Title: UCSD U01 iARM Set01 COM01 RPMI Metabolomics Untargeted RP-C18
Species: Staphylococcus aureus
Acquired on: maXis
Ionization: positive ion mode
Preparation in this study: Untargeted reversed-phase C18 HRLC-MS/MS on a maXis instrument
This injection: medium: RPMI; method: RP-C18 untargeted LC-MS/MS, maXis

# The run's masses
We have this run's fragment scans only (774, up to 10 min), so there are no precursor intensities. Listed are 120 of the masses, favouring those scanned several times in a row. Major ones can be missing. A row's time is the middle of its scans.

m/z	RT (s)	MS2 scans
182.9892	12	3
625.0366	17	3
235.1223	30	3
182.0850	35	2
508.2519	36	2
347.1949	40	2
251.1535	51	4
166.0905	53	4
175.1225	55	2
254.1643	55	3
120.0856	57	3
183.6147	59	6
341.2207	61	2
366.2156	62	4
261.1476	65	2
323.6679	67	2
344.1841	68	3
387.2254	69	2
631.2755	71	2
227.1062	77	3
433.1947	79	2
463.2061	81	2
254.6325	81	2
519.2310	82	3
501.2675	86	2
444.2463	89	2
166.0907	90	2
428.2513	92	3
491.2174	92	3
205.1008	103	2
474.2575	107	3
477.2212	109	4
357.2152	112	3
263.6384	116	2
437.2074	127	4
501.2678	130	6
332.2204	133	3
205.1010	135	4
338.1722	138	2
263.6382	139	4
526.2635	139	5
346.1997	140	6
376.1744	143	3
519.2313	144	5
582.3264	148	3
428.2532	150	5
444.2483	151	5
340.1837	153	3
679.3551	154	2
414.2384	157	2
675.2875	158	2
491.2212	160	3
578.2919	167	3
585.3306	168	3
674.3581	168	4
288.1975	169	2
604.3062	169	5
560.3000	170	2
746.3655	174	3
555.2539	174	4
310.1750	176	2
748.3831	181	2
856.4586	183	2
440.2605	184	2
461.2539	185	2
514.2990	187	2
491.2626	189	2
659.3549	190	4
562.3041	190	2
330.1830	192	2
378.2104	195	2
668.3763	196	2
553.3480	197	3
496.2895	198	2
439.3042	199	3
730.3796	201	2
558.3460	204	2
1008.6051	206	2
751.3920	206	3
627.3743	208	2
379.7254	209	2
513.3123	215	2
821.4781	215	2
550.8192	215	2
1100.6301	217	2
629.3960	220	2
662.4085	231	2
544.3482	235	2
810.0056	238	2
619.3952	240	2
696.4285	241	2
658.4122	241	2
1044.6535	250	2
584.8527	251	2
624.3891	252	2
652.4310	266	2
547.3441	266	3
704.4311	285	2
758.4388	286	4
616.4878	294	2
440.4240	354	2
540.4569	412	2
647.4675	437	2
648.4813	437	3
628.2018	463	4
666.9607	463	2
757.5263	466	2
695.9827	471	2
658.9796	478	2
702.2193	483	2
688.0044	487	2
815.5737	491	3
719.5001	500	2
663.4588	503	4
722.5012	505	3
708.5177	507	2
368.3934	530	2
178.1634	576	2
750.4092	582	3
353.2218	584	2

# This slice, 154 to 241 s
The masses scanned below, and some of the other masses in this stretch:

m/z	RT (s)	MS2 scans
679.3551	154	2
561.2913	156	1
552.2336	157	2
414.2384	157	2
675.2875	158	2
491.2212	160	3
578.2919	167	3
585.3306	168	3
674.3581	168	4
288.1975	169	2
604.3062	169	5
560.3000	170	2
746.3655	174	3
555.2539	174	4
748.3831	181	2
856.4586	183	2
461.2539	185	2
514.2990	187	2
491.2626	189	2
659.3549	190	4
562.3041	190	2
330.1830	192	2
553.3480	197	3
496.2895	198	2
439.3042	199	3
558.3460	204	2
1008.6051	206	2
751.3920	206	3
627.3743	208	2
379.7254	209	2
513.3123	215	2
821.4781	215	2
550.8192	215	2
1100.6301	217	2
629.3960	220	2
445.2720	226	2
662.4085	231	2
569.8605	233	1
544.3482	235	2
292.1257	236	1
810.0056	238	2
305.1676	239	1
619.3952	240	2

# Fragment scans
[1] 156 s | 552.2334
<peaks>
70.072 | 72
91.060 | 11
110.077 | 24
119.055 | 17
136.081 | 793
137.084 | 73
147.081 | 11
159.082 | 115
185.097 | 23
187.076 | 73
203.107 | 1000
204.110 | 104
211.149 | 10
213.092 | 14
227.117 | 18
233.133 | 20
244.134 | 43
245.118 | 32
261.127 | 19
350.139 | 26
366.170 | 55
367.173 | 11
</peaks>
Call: Ion C24H34N5O10+, likely [M+H]+ of C24H33N5O10; structure open. Likely class: Polypeptides. A better scan would help confirm this.
Peak assignments: 159.082 C11H11O+; 187.076 C12H11O2+; 203.107 C13H15O2+; 244.134 C15H18NO2+
Candidates for C24H33N5O10 [M+H]+, with the chance of each: CC(NC(=O)C(N)CC(=O)O)C(=O)NC(Cc1ccc(O)cc1)C(=O)N1CCCC1C(=O)NC(CO)C(=O)O (0.44); something else (0.56)

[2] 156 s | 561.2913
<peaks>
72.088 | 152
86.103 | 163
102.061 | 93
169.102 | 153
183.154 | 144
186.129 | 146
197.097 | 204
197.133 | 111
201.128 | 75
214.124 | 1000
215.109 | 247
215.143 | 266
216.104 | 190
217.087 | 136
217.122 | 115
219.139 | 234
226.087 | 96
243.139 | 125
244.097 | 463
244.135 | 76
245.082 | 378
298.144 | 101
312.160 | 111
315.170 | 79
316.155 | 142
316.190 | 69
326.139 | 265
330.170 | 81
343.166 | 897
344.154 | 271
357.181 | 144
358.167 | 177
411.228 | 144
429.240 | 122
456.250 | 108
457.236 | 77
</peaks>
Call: Ion C23H41N6O10+, likely [M+H]+ of C23H40N6O10; structure open. A better scan would help confirm this.
Peak assignments: 169.102 C13H13+; 186.129 C13H16N+; 197.133 C15H17+; 201.128 C14H17O+; 214.124 C14H16NO+; 215.143 C15H19O+; 216.104 C13H14NO2+; 217.122 C14H17O2+; 219.139 C14H19O2+; 226.087 C14H12NO2+; 244.097 C14H14NO3+; 244.135 C15H18NO2+; 298.144 C18H20NO3+; 330.170 C14H24N3O6+; 358.167 C20H24NO5+; 429.240 C17H37N2O10+ (C6H4N4 lost); 456.250 C20H34N5O7+ (C3H7NO3 lost)

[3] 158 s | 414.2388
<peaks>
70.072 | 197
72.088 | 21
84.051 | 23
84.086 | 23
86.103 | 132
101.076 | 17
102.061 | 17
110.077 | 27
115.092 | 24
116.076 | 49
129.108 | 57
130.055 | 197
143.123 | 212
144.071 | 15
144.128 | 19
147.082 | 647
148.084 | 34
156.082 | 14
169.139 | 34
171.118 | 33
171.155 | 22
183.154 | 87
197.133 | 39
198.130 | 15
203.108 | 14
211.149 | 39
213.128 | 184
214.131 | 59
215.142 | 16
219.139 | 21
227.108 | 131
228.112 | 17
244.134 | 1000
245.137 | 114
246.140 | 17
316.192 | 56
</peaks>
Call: Ion C18H32N5O6+, likely [M+H]+ of C18H31N5O6; structure open. Likely class: Polypeptides. A better scan would help confirm this.
Peak assignments: 147.082 C10H11O+; 213.128 C15H17O+; 227.108 C15H15O2+; 244.134 C15H18NO2+
Candidates for C18H31N5O6 [M+H]+, with the chance of each: CCC(C)C(NC(=O)CN)C(=O)N1CCCC1C(=O)NC(CCC(N)=O)C(=O)O (in silico) (0.10); CC(C)CC(NC(=O)CN)C(=O)N1CCCC1C(=O)NC(CCC(N)=O)C(=O)O (in silico) (0.04); something else (0.86)

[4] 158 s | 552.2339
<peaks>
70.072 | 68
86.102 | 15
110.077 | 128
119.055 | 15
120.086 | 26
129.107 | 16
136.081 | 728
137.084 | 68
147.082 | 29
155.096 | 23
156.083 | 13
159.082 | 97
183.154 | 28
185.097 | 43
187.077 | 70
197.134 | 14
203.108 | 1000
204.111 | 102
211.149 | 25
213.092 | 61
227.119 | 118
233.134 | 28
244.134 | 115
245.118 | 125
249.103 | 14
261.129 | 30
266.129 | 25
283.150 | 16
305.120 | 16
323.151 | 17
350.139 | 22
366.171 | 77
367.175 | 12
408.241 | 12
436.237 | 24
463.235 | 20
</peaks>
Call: Ion C24H34N5O10+, likely [M+H]+ of C24H33N5O10; structure open. A better scan would help confirm this.
Peak assignments: 185.097 C13H13O+; 187.077 C12H11O2+; 203.108 C13H15O2+; 213.092 C14H13O2+; 227.119 C14H15N2O+; 244.134 C15H18NO2+; 245.118 C15H17O3+; 366.171 C22H24NO4+ (C2H10N4O6 lost)
Candidates for C24H33N5O10 [M+H]+, with the chance of each: CC(NC(=O)C(N)CC(=O)O)C(=O)NC(Cc1ccc(O)cc1)C(=O)N1CCCC1C(=O)NC(CO)C(=O)O (0.39); something else (0.61)

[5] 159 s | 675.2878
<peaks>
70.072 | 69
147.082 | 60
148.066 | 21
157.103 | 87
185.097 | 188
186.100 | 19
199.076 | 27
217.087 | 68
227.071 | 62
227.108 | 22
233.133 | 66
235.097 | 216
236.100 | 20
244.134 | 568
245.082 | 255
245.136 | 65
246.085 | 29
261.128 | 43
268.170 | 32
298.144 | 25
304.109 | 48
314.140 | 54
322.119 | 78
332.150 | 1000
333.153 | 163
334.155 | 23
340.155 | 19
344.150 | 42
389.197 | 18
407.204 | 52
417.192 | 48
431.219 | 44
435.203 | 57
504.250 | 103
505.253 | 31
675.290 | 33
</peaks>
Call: Ion C27H43N6O14+, likely [M+H]+ of C27H42N6O14; structure open. A better scan would help confirm this.
Peak assignments: 147.082 C10H11O+; 157.103 C12H13+; 185.097 C13H13O+; 217.087 C13H13O3+; 244.134 C15H18NO2+; 675.290 precursor

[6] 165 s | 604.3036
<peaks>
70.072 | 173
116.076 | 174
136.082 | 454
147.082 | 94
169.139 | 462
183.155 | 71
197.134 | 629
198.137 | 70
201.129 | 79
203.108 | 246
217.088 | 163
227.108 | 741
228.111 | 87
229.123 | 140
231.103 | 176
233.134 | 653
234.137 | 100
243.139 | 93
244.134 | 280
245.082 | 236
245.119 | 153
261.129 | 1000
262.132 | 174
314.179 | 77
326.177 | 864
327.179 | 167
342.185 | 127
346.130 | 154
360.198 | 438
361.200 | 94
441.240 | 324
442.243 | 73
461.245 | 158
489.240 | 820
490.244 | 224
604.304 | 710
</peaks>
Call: Tentatively beta-casochemotide-1, CC(C)C(NC(=O)C1CCCN1C(=O)C(N)Cc1ccc(O)cc1)C(=O)NC(CCC(=O)O)C(=O)N1CCCC1C(=O)O or a related isomer (C29H41N5O9, [M+H]+). A better scan would help confirm this.
Peak assignments: 197.134 C15H17+; 201.129 C14H17O+; 203.108 C13H15O2+; 217.088 C13H13O3+; 227.108 C15H15O2+; 229.123 C15H17O2+; 231.103 C14H15O3+; 233.134 C18H17+; 243.139 C16H19O2+; 244.134 C15H18NO2+; 245.119 C15H17O3+; 261.129 C19H17O+; 314.179 C12H28NO8+; 326.177 C20H24NO3+; 342.185 C12H28N3O8+; 346.130 C18H20NO6+; 441.240 C25H33N2O5+ (C4H9N3O4 lost); 604.304 precursor

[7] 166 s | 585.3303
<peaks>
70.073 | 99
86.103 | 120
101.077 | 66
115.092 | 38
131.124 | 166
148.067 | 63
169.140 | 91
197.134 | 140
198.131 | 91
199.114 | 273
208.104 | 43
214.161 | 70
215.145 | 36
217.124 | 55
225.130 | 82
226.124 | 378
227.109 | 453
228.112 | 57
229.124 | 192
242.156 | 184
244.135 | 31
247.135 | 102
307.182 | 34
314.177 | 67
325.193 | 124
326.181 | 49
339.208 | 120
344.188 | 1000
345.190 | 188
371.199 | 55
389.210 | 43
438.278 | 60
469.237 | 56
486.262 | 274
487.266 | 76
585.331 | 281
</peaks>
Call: Ion C26H45N6O9+, likely [M+H]+ of C26H44N6O9; structure open.
Peak assignments: 208.104 C5H14N5O4+; 214.161 C15H20N+; 217.124 C14H17O2+; 226.124 C15H16NO+; 242.156 C16H20NO+; 247.135 C15H19O3+; 314.177 C19H24NO3+; 344.188 C20H26NO4+; 438.278 C19H40N3O8+ (C7H5N3O lost); 469.237 C20H33N6O7+ (C6H12O2 lost); 585.331 precursor

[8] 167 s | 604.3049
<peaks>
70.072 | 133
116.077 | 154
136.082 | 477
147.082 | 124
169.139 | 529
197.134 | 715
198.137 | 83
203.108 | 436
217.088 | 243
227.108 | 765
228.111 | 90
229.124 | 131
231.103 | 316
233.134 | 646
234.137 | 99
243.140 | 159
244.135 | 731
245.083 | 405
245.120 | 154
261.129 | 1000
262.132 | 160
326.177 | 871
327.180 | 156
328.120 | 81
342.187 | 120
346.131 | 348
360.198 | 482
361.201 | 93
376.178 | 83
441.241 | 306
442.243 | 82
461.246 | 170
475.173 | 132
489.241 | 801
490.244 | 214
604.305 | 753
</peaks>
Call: Tentatively beta-casochemotide-1, CC(C)C(NC(=O)C1CCCN1C(=O)C(N)Cc1ccc(O)cc1)C(=O)NC(CCC(=O)O)C(=O)N1CCCC1C(=O)O or a related isomer (C29H41N5O9, [M+H]+). Likely class: Polypeptides. A better scan would help confirm this.
Peak assignments: 197.134 C15H17+; 203.108 C13H15O2+; 217.088 C13H13O3+; 227.108 C15H15O2+; 229.124 C15H17O2+; 231.103 C14H15O3+; 233.134 C18H17+; 243.140 C16H19O2+; 244.135 C15H18NO2+; 261.129 C19H17O+; 326.177 C20H24NO3+; 342.187 C12H28N3O8+; 346.131 C18H20NO6+; 376.178 C20H26NO6+; 441.241 C25H33N2O5+ (C4H9N3O4 lost); 475.173 C23H27N2O9+ (C6H15N3 lost); 604.305 precursor

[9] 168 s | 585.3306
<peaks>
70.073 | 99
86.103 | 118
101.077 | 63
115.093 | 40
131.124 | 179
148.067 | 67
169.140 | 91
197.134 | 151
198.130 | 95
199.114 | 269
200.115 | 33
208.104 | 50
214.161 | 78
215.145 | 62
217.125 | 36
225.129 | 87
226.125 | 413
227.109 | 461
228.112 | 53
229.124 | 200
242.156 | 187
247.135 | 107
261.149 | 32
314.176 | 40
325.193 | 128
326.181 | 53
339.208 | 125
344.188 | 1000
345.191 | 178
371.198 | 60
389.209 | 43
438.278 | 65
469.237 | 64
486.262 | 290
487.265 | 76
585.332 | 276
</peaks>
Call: Ion formula probably C26H45N6O9+. A better scan would help confirm this.
Peak assignments: 208.104 C5H14N5O4+; 214.161 C15H20N+; 215.145 C15H19O+; 226.125 C15H16NO+; 242.156 C16H20NO+; 247.135 C15H19O3+; 314.176 C19H24NO3+; 344.188 C20H26NO4+; 389.209 C21H29N2O5+ (C5H16N4O4 lost); 438.278 C19H40N3O8+ (C7H5N3O lost); 469.237 C20H33N6O7+ (C6H12O2 lost); 585.332 precursor

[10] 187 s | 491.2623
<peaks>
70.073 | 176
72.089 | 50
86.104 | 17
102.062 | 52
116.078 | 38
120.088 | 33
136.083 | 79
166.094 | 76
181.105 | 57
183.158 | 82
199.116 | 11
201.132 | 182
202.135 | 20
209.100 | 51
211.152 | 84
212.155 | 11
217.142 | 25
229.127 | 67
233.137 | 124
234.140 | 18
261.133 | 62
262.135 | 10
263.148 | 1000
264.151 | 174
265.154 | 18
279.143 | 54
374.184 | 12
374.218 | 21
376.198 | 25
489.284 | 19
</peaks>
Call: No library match. Formula: undetermined.

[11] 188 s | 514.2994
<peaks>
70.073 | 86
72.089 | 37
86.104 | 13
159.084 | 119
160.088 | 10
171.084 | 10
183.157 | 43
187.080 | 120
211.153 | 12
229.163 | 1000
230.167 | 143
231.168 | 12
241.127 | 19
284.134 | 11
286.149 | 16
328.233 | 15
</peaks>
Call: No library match. Ranked ion formulas (unconfirmed): C30H44NO4S+, score 0.13.

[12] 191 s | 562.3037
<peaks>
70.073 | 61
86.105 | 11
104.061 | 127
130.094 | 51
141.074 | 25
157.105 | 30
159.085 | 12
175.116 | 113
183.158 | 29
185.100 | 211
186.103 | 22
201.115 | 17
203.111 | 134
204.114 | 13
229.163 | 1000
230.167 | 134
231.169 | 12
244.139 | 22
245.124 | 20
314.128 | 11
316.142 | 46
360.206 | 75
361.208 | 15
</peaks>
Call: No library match. Ranked ion formulas (unconfirmed): C27H48NO9S+, score 0.17; C25H49NNaO9S+, score 0.08.

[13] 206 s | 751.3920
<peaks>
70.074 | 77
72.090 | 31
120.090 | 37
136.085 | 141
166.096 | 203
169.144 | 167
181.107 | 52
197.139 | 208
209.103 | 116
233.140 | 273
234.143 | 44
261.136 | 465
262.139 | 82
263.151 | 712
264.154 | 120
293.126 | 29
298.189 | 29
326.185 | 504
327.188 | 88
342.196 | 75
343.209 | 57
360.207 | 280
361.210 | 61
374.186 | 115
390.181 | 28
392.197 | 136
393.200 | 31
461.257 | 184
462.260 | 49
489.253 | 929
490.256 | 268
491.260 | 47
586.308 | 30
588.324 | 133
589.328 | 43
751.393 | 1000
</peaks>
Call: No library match. Ranked ion formulas (unconfirmed): C40H55N4O10+, score 0.11.

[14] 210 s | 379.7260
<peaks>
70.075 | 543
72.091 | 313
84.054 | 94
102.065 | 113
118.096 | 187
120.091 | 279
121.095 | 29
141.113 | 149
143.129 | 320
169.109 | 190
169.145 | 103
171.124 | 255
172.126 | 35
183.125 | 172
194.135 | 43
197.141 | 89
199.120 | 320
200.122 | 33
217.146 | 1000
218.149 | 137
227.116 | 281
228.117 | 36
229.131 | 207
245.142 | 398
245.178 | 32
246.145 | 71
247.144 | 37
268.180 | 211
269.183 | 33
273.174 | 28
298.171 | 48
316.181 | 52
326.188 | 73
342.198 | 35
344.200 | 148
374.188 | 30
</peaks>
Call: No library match. Formula: undetermined.

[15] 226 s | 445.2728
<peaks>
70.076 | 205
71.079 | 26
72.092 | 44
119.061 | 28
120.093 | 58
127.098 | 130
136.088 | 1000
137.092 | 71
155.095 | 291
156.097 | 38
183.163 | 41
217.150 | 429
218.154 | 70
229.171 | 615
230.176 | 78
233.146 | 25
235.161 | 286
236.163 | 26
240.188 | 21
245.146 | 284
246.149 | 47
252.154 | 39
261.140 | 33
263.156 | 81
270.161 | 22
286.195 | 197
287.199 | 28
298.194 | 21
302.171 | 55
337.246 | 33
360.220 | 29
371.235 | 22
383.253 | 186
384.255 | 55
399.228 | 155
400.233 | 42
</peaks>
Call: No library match. Ranked ion formulas (unconfirmed): C22H41N2O5S+, score 0.08. Neutral losses: C2H6O to 399.228.

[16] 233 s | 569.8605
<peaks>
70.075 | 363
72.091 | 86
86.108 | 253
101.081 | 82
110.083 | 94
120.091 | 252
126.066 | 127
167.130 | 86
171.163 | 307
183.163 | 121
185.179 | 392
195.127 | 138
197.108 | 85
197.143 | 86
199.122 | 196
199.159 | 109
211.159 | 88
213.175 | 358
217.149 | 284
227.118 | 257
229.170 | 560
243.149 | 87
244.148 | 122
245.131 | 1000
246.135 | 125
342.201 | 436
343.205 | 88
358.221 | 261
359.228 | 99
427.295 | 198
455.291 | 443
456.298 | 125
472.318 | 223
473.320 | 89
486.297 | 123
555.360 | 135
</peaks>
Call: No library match. Formula: undetermined.

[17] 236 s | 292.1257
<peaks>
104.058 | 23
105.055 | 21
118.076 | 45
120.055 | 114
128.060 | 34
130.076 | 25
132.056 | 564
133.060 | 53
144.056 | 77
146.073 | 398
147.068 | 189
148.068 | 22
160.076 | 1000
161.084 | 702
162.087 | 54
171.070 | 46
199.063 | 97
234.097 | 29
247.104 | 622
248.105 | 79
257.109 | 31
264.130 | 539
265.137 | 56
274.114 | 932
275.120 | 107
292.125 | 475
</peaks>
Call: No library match. Ranked ion formulas (unconfirmed): C15H16F2N3O+, score 0.09. Neutral losses: H2O to 274.114, CO to 264.130, CH3NO to 247.104.

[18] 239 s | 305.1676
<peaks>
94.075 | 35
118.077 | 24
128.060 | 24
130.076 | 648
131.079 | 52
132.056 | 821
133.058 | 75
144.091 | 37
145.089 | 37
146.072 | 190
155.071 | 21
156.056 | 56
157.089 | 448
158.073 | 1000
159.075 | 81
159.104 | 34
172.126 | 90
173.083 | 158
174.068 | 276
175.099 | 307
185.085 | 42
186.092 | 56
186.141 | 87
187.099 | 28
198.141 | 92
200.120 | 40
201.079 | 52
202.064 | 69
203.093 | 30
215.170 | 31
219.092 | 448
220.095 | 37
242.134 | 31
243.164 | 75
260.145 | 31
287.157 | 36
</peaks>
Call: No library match. Ranked ion formulas (unconfirmed): C20H21N2O+, score 0.30.

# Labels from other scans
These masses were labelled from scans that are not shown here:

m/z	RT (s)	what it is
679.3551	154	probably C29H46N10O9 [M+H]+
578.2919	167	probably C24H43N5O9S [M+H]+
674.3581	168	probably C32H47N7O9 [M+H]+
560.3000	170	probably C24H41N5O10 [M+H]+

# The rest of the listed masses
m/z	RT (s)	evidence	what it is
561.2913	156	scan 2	probably C23H40N6O10 [M+H]+
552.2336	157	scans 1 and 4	probably C24H33N5O10 [M+H]+
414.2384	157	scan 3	probably C18H31N5O6 [M+H]+
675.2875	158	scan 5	probably C27H42N6O14 [M+H]+
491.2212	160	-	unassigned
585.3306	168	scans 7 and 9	probably C26H44N6O9 [M+H]+
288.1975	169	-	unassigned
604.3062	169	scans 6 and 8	tentatively beta-casochemotide-1 or an isomer, C29H41N5O9 [M+H]+
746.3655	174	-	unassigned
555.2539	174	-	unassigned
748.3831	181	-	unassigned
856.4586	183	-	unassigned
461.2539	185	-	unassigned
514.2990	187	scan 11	unassigned
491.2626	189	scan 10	unassigned
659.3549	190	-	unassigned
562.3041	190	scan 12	unassigned
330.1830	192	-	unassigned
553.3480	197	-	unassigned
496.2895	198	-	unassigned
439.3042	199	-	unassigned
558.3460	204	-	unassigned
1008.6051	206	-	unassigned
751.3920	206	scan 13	unassigned
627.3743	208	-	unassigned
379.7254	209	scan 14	unassigned
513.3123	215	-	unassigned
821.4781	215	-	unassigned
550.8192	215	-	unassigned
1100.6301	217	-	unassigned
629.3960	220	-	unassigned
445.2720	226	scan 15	unassigned
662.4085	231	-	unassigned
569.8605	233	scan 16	unassigned
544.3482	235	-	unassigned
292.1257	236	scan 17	unassigned
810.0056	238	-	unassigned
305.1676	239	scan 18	unassigned
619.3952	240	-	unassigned